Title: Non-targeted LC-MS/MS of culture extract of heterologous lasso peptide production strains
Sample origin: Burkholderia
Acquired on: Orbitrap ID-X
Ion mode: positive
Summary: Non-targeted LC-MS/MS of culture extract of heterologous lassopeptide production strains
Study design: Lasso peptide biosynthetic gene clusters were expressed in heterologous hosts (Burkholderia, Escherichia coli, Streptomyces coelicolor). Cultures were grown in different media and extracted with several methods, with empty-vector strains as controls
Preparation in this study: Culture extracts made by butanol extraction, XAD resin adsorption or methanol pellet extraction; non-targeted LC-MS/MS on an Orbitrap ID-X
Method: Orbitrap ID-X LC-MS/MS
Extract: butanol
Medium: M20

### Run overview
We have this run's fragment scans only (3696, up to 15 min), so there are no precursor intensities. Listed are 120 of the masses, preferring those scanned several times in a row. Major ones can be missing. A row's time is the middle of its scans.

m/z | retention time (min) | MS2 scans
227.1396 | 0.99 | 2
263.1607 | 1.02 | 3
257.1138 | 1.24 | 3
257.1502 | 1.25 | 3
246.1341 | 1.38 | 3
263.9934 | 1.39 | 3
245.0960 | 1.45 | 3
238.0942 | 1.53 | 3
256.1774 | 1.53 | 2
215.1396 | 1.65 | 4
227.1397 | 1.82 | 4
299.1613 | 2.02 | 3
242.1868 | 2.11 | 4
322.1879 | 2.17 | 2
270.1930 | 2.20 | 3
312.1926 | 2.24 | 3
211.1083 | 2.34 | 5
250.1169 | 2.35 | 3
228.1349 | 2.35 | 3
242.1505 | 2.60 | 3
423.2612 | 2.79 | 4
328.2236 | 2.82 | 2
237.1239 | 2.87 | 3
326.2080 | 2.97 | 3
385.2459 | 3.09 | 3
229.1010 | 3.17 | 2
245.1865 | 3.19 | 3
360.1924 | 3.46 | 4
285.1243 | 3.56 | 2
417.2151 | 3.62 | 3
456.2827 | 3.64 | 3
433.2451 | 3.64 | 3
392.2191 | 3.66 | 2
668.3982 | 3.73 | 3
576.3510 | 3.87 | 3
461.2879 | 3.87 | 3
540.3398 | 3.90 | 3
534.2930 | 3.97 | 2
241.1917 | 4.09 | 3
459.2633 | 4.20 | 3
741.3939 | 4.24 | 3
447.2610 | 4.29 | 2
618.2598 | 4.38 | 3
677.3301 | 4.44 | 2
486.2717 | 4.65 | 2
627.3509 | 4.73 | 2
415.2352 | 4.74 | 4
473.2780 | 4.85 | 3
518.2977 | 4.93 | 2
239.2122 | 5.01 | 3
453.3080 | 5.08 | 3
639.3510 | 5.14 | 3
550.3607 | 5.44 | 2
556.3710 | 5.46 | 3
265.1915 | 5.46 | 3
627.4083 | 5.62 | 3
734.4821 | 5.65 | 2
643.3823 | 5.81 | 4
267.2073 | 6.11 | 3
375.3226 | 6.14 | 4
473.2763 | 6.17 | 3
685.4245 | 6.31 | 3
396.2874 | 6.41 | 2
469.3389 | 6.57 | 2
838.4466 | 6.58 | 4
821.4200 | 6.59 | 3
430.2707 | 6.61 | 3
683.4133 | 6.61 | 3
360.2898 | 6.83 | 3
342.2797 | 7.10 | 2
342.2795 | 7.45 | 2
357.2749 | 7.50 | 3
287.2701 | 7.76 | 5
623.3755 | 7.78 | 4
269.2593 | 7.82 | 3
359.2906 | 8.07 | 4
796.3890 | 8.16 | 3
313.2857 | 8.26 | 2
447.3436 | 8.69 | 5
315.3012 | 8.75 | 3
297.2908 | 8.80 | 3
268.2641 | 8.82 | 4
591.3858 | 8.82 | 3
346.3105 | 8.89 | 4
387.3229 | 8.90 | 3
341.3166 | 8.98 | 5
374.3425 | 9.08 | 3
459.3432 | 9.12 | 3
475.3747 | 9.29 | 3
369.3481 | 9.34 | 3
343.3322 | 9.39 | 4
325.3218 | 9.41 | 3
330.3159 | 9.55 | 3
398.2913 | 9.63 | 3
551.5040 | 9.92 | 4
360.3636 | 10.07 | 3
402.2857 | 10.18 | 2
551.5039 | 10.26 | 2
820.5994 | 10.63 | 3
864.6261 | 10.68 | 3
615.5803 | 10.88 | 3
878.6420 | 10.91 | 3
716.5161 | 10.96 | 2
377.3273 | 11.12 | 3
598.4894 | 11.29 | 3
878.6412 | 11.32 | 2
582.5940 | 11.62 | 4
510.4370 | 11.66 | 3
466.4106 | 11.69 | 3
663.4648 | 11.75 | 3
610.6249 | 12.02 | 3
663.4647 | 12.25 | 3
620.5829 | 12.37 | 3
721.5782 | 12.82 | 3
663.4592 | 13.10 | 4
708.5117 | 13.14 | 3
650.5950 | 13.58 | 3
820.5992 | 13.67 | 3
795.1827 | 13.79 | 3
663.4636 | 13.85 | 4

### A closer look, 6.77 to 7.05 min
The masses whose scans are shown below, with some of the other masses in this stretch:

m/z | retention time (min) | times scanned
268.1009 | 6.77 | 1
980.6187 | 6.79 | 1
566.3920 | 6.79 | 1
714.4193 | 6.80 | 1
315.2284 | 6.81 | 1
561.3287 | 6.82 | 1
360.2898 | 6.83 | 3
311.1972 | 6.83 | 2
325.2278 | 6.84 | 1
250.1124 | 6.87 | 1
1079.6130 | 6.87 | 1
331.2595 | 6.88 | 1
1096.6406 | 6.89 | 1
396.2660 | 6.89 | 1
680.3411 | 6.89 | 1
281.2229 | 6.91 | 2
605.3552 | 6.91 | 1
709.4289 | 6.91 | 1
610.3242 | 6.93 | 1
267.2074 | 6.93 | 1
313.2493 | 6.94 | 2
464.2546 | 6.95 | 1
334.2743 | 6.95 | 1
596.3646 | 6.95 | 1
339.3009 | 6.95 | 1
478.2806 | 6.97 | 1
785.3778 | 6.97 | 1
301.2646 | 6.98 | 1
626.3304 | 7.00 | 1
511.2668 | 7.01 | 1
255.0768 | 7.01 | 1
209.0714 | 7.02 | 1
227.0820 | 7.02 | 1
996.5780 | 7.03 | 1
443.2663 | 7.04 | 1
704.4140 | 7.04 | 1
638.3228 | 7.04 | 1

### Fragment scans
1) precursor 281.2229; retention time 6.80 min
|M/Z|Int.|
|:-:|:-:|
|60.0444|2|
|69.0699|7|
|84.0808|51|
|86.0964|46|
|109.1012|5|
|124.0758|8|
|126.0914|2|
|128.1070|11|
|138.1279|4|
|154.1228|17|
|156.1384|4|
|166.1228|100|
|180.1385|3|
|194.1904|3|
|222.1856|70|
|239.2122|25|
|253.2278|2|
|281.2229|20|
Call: The ion is C16H29N2O2+.
Assigned peaks: 281.2229: C16H29N2O2+ precursor; 239.2122: C14H27N2O+ loss of C2H2O; 222.1856: C14H24NO+ loss of C2H5NO; 166.1228: C10H16NO+; 154.1228: C9H16NO+; 138.1279: C9H16N+; 128.1070: C7H14NO+; 124.0758: C7H10NO+; 109.1012: C8H13+; 86.0964: C5H12N+; 84.0808: C5H10N+; 69.0699: C5H9+

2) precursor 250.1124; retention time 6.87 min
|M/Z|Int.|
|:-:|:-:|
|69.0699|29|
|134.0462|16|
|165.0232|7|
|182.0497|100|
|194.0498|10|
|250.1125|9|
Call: The ion is C11H16N5S+.
Assigned peaks: 250.1125: C11H16N5S+ precursor; 194.0498: C7H8N5S+ loss of C4H8; 182.0497: C6H8N5S+ loss of C5H8; 165.0232: C6H5N4S+ loss of C5H11N; 134.0462: C5H4N5+; 69.0699: C5H9+

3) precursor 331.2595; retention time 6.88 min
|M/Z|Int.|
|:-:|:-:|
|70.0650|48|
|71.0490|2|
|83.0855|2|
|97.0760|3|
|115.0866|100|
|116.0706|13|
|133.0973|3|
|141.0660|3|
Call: Formula C17H34N2O4, ion [M+H]+. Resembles 3-hydroxylauroyl ornithine (CCCCCCCCCC(O)CC(=O)NC(CCCN)C(=O)O) but not peak for peak; possibly an isomer. Chain, branch and double-bond positions are not determined.
Assigned peaks: 133.0973: C5H13N2O2+; 116.0706: C5H10NO2+; 115.0866: C5H11N2O+; 83.0855: C6H11+; 70.0650: C4H8N+

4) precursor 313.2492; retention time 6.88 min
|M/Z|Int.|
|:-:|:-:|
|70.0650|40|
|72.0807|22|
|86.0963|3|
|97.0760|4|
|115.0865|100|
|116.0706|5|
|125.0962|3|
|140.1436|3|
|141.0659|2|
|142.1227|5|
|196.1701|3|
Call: The ion is C17H33N2O3+.
Ranked candidates for C17H34N2O4 [M+H-H2O]+: 3-hydroxylauroyl ornithine, CCCCCCCCCC(O)CC(=O)NC(CCCN)C(=O)O, p=0.06; CCCCCC(O)CC(=O)NC(CCCN)C(=O)OC(C)(C)C (in silico), p=0.03; none of these, p=0.91
Assigned peaks: 142.1227: C8H16NO+; 116.0706: C5H10NO2+; 115.0865: C5H11N2O+; 72.0807: C4H10N+; 70.0650: C4H8N+

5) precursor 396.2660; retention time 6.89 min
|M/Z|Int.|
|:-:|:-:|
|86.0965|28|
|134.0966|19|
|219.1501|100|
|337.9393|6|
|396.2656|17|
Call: C24H34N3O2+; most likely C24H33N3O2 as [M+H]+. No structure assigned.
Assigned peaks: 396.2656: C24H34N3O2+ precursor; 219.1501: C13H19N2O+; 134.0966: C9H12N+; 86.0965: C5H12N+

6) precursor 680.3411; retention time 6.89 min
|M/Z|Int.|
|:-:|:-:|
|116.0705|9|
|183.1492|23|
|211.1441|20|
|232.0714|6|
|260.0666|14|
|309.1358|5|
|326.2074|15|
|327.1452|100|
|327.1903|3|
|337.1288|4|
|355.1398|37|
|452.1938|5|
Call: Tentative composition C34H46N7O8+.
Assigned peaks: 452.1938: C23H26N5O5+; 260.0666: C12H10N3O4+; 232.0714: C11H10N3O3+; 211.1441: C11H19N2O2+; 183.1492: C10H19N2O+; 116.0705: C5H10NO2+

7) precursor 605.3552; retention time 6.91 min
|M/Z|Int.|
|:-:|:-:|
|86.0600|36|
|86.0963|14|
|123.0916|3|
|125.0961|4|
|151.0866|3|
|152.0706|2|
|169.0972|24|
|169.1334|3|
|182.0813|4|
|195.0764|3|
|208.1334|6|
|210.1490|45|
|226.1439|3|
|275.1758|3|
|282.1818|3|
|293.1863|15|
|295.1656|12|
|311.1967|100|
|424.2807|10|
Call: Tentative composition C31H49N4O8+.
Assigned peaks: 424.2807: C22H38N3O5+; 311.1967: C16H27N2O4+; 295.1656: C15H23N2O4+; 293.1863: C16H25N2O3+; 210.1490: C12H20NO2+; 208.1334: C12H18NO2+; 182.0813: C9H12NO3+; 169.0972: C8H13N2O2+; 125.0961: C8H13O+; 86.0963: C5H12N+; 86.0600: C4H8NO+

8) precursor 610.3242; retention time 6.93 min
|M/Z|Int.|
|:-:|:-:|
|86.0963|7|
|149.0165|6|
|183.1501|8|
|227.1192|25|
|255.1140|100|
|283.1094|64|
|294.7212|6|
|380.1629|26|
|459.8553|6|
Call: Tentative composition C32H44N5O7+.
Assigned peaks: 380.1629: C23H24O5+•; 283.1094: C19H13N3+•; 255.1140: C15H15N2O2+; 183.1501: C10H19N2O+; 86.0963: C5H12N+

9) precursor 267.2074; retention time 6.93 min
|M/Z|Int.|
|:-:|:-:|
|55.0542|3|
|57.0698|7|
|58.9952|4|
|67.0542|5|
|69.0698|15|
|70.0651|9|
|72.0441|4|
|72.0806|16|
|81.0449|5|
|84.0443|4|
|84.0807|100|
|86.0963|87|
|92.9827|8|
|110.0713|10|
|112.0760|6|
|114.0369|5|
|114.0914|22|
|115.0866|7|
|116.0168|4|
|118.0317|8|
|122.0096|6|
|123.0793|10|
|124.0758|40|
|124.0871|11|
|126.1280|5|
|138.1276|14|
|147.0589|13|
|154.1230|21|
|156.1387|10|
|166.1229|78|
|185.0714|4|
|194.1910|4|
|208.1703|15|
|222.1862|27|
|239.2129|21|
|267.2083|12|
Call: C15H27N2O2+; most likely C15H26N2O2 as [M+H]+. No structure assigned.
Assigned peaks: 267.2083: C15H27N2O2+ precursor; 239.2129: C14H27N2O+ loss of CO; 222.1862: C14H24NO+ loss of CH3NO; 208.1703: C13H22NO+ loss of C2H5NO; 166.1229: C10H16NO+; 156.1387: C9H18NO+; 154.1230: C9H16NO+; 138.1276: C9H16N+; 126.1280: C8H16N+; 124.0758: C7H10NO+; 115.0866: C5H11N2O+; 114.0914: C6H12NO+; 112.0760: C6H10NO+; 86.0963: C5H12N+; 84.0807: C5H10N+; 81.0449: C4H5N2+; 72.0806: C4H10N+; 72.0441: C3H6NO+; 70.0651: C4H8N+; 69.0698: C5H9+; 67.0542: C5H7+; 57.0698: C4H9+

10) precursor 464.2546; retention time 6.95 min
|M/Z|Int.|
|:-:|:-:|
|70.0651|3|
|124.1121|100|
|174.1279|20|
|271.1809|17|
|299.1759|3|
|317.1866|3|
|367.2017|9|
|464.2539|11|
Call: C27H34N3O4+; most likely C27H33N3O4 as [M+H]+. No structure assigned. Class: Carboxylic acids and derivatives.
Assigned peaks: 464.2539: C27H34N3O4+ precursor; 367.2017: C22H27N2O3+ loss of C5H7NO; 271.1809: C17H23N2O+; 174.1279: C12H16N+; 124.1121: C8H14N+

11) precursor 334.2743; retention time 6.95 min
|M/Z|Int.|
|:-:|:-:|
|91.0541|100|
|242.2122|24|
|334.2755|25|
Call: C21H36NO2+; most likely C21H36NO2 as [M]+. No structure assigned.
Ranked candidates for C21H36NO2 [M]+: C[N+](C)(CCCCCCCCCCCC(=O)O)Cc1ccccc1 (in silico), p=0.23; none of these, p=0.77
Assigned peaks: 334.2755: C21H36NO2+ precursor; 242.2122: C14H28NO2+ loss of C7H8; 91.0541: C7H7+

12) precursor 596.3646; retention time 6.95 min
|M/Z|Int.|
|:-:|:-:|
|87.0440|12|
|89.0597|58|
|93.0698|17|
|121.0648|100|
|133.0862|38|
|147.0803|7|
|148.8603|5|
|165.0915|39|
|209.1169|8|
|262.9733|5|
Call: [M+NH4]+ of C28H50O12, probably OCCOCCOCCOCCOCCOCCOCCOCCOCCOCCOCCOc1ccccc1. Class: Phenol ethers.
Ranked candidates for C28H50O12 [M+NH4]+: OCCOCCOCCOCCOCCOCCOCCOCCOCCOCCOCCOc1ccccc1, p=0.76; none of these, p=0.24
Assigned peaks: 209.1169: C12H17O3+ (*CCOCCOCCOc1ccccc1); 165.0915: C10H13O2+ (*CCOCCOc1ccccc1); 147.0803: C10H11O+; 133.0862: C6H13O3+ (*CCOCCOCCO); 121.0648: C8H9O+ (*CCOc1ccccc1); 93.0698: C7H9+; 89.0597: C4H9O2+ (*CCOCCO); 87.0440: C4H7O2+

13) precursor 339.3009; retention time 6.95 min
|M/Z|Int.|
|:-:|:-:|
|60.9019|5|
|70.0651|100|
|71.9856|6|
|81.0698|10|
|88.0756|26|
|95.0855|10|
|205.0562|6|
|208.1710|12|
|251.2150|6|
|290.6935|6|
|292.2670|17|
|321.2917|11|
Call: Tentative composition C20H39N2O2+.
Assigned peaks: 95.0855: C7H11+; 88.0756: C4H10NO+; 81.0698: C6H9+; 70.0651: C4H8N+

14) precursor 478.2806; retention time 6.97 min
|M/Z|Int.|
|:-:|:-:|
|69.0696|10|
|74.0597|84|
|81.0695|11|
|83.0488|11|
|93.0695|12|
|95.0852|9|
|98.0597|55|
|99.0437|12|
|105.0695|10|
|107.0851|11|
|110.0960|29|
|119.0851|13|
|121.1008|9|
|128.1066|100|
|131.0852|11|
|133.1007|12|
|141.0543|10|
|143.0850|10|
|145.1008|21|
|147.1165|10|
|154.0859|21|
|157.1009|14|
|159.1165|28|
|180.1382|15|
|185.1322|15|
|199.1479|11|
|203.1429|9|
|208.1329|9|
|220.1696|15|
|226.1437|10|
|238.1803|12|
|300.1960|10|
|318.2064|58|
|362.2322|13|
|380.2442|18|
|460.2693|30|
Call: C26H40NO7+; most likely C26H39NO7 as [M+H]+. No structure assigned.
Assigned peaks: 460.2693: C26H38NO6+ loss of H2O; 380.2442: C21H34NO5+ loss of C5H6O2; 362.2322: C21H32NO4+; 318.2064: C19H28NO3+; 300.1960: C19H26NO2+; 238.1803: C14H24NO2+; 226.1437: C12H20NO3+; 220.1696: C14H22NO+; 208.1329: C12H18NO2+; 203.1429: C14H19O+; 199.1479: C15H19+; 185.1322: C14H17+; 180.1382: C11H18NO+; 159.1165: C12H15+; 157.1009: C12H13+; 154.0859: C8H12NO2+; 147.1165: C11H15+; 145.1008: C11H13+; 143.0850: C11H11+; 141.0543: C7H9O3+; 133.1007: C10H13+; 131.0852: C10H11+; 128.1066: C7H14NO+; 121.1008: C9H13+; 119.0851: C9H11+; 110.0960: C7H12N+; 107.0851: C8H11+; 105.0695: C8H9+; 99.0437: C5H7O2+; 98.0597: C5H8NO+; 95.0852: C7H11+; 93.0695: C7H9+; 83.0488: C5H7O+; 81.0695: C6H9+; 74.0597: C3H8NO+; 69.0696: C5H9+

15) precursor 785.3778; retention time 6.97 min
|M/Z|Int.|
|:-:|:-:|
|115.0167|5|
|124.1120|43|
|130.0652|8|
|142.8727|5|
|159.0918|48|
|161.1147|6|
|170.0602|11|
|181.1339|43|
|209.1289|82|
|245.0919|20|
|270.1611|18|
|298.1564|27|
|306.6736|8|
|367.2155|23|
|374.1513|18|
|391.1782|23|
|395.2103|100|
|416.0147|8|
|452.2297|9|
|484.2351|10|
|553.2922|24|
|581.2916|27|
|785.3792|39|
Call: Fragments with one fitting formula: 159.0918 C10H11N2+, 130.0652 C9H8N+, 124.1120 C8H14N+. Formula: undetermined. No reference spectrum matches.

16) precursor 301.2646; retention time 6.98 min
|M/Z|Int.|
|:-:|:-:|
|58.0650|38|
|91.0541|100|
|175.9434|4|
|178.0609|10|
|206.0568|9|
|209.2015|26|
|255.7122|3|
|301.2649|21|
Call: C20H33N2+; most likely C20H33N2 as [M]+. No structure assigned.
Ranked candidates for C20H33N2 [M]+: C[N+](C)(CCCCCCCCCCC#N)Cc1ccccc1 (in silico), p=0.23; none of these, p=0.77
Assigned peaks: 301.2649: C20H33N2+ precursor; 209.2015: C13H25N2+ loss of C7H8; 91.0541: C7H7+; 58.0650: C3H8N+

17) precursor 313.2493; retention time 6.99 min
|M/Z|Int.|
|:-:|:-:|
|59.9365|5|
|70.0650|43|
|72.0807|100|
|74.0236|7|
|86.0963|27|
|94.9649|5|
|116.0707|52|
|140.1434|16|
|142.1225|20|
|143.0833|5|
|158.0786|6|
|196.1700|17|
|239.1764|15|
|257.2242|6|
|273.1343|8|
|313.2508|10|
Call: C17H33N2O3+; most likely C17H32N2O3 as [M+H]+. No structure assigned.
Ranked candidates for C17H32N2O3 [M+H]+: CC(C)C(N)C(=O)N1CCCC1C(=O)CC(C(C)C)C(C)O, p=0.26; none of these, p=0.74
Assigned peaks: 313.2508: C17H33N2O3+ precursor; 239.1764: C13H23N2O2+ loss of C4H10O; 196.1700: C12H22NO+; 142.1225: C8H16NO+; 140.1434: C9H18N+; 116.0707: C5H10NO2+; 86.0963: C5H12N+; 74.0236: C2H4NO2+; 72.0807: C4H10N+; 70.0650: C4H8N+

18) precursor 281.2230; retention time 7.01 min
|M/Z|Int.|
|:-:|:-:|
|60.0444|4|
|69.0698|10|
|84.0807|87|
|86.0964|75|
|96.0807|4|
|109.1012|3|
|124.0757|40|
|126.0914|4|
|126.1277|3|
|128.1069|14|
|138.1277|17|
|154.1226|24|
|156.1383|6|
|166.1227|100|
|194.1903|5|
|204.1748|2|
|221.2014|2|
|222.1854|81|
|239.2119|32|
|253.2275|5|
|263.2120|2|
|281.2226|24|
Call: The ion is C16H29N2O2+.
Assigned peaks: 281.2226: C16H29N2O2+ precursor; 253.2275: C15H29N2O+ loss of CO; 239.2119: C14H27N2O+ loss of C2H2O; 222.1854: C14H24NO+ loss of C2H5NO; 194.1903: C13H24N+ loss of C3H5NO2; 166.1227: C10H16NO+; 156.1383: C9H18NO+; 154.1226: C9H16NO+; 138.1277: C9H16N+; 128.1069: C7H14NO+; 124.0757: C7H10NO+; 86.0964: C5H12N+; 84.0807: C5H10N+; 69.0698: C5H9+

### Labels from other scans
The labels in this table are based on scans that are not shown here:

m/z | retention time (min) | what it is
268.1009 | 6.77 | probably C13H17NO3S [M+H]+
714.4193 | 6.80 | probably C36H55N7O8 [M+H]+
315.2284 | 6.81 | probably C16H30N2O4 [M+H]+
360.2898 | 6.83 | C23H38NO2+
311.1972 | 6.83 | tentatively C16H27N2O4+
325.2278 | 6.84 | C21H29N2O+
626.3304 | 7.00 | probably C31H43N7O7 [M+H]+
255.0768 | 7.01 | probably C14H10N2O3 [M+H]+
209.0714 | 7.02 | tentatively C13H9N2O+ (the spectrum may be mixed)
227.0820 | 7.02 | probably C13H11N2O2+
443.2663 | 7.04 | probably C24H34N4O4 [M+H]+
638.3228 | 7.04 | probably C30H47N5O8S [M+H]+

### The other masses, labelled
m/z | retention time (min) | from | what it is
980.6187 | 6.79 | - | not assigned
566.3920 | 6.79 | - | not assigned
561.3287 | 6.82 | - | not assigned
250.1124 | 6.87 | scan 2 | C11H16N5S+
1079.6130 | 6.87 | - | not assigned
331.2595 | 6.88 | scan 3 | tentatively 3-hydroxylauroyl ornithine or an isomer, C17H34N2O4 [M+H]+
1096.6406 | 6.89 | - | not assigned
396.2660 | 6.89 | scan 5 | probably C24H33N3O2 [M+H]+
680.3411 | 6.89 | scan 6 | tentatively C34H46N7O8+
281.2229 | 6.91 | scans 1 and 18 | C16H29N2O2+
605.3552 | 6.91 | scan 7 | tentatively C31H49N4O8+
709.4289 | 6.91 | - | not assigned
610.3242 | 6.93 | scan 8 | tentatively C32H44N5O7+
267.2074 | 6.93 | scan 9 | probably C15H26N2O2 [M+H]+
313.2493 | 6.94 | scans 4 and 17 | probably C17H32N2O3 [M+H]+
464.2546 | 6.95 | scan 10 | probably C27H33N3O4 [M+H]+
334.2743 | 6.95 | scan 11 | probably C21H36NO2 [M]+
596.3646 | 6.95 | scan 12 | likely OCCOCCOCCOCCOCCOCCOCCOCCOCCOCCOCCOc1ccccc1, C28H50O12 [M+NH4]+, usually a lab contaminant
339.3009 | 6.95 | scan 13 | tentatively C20H39N2O2+
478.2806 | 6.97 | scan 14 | probably C26H39NO7 [M+H]+
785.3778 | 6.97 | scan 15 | not assigned
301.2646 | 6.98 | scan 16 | probably C20H33N2 [M]+
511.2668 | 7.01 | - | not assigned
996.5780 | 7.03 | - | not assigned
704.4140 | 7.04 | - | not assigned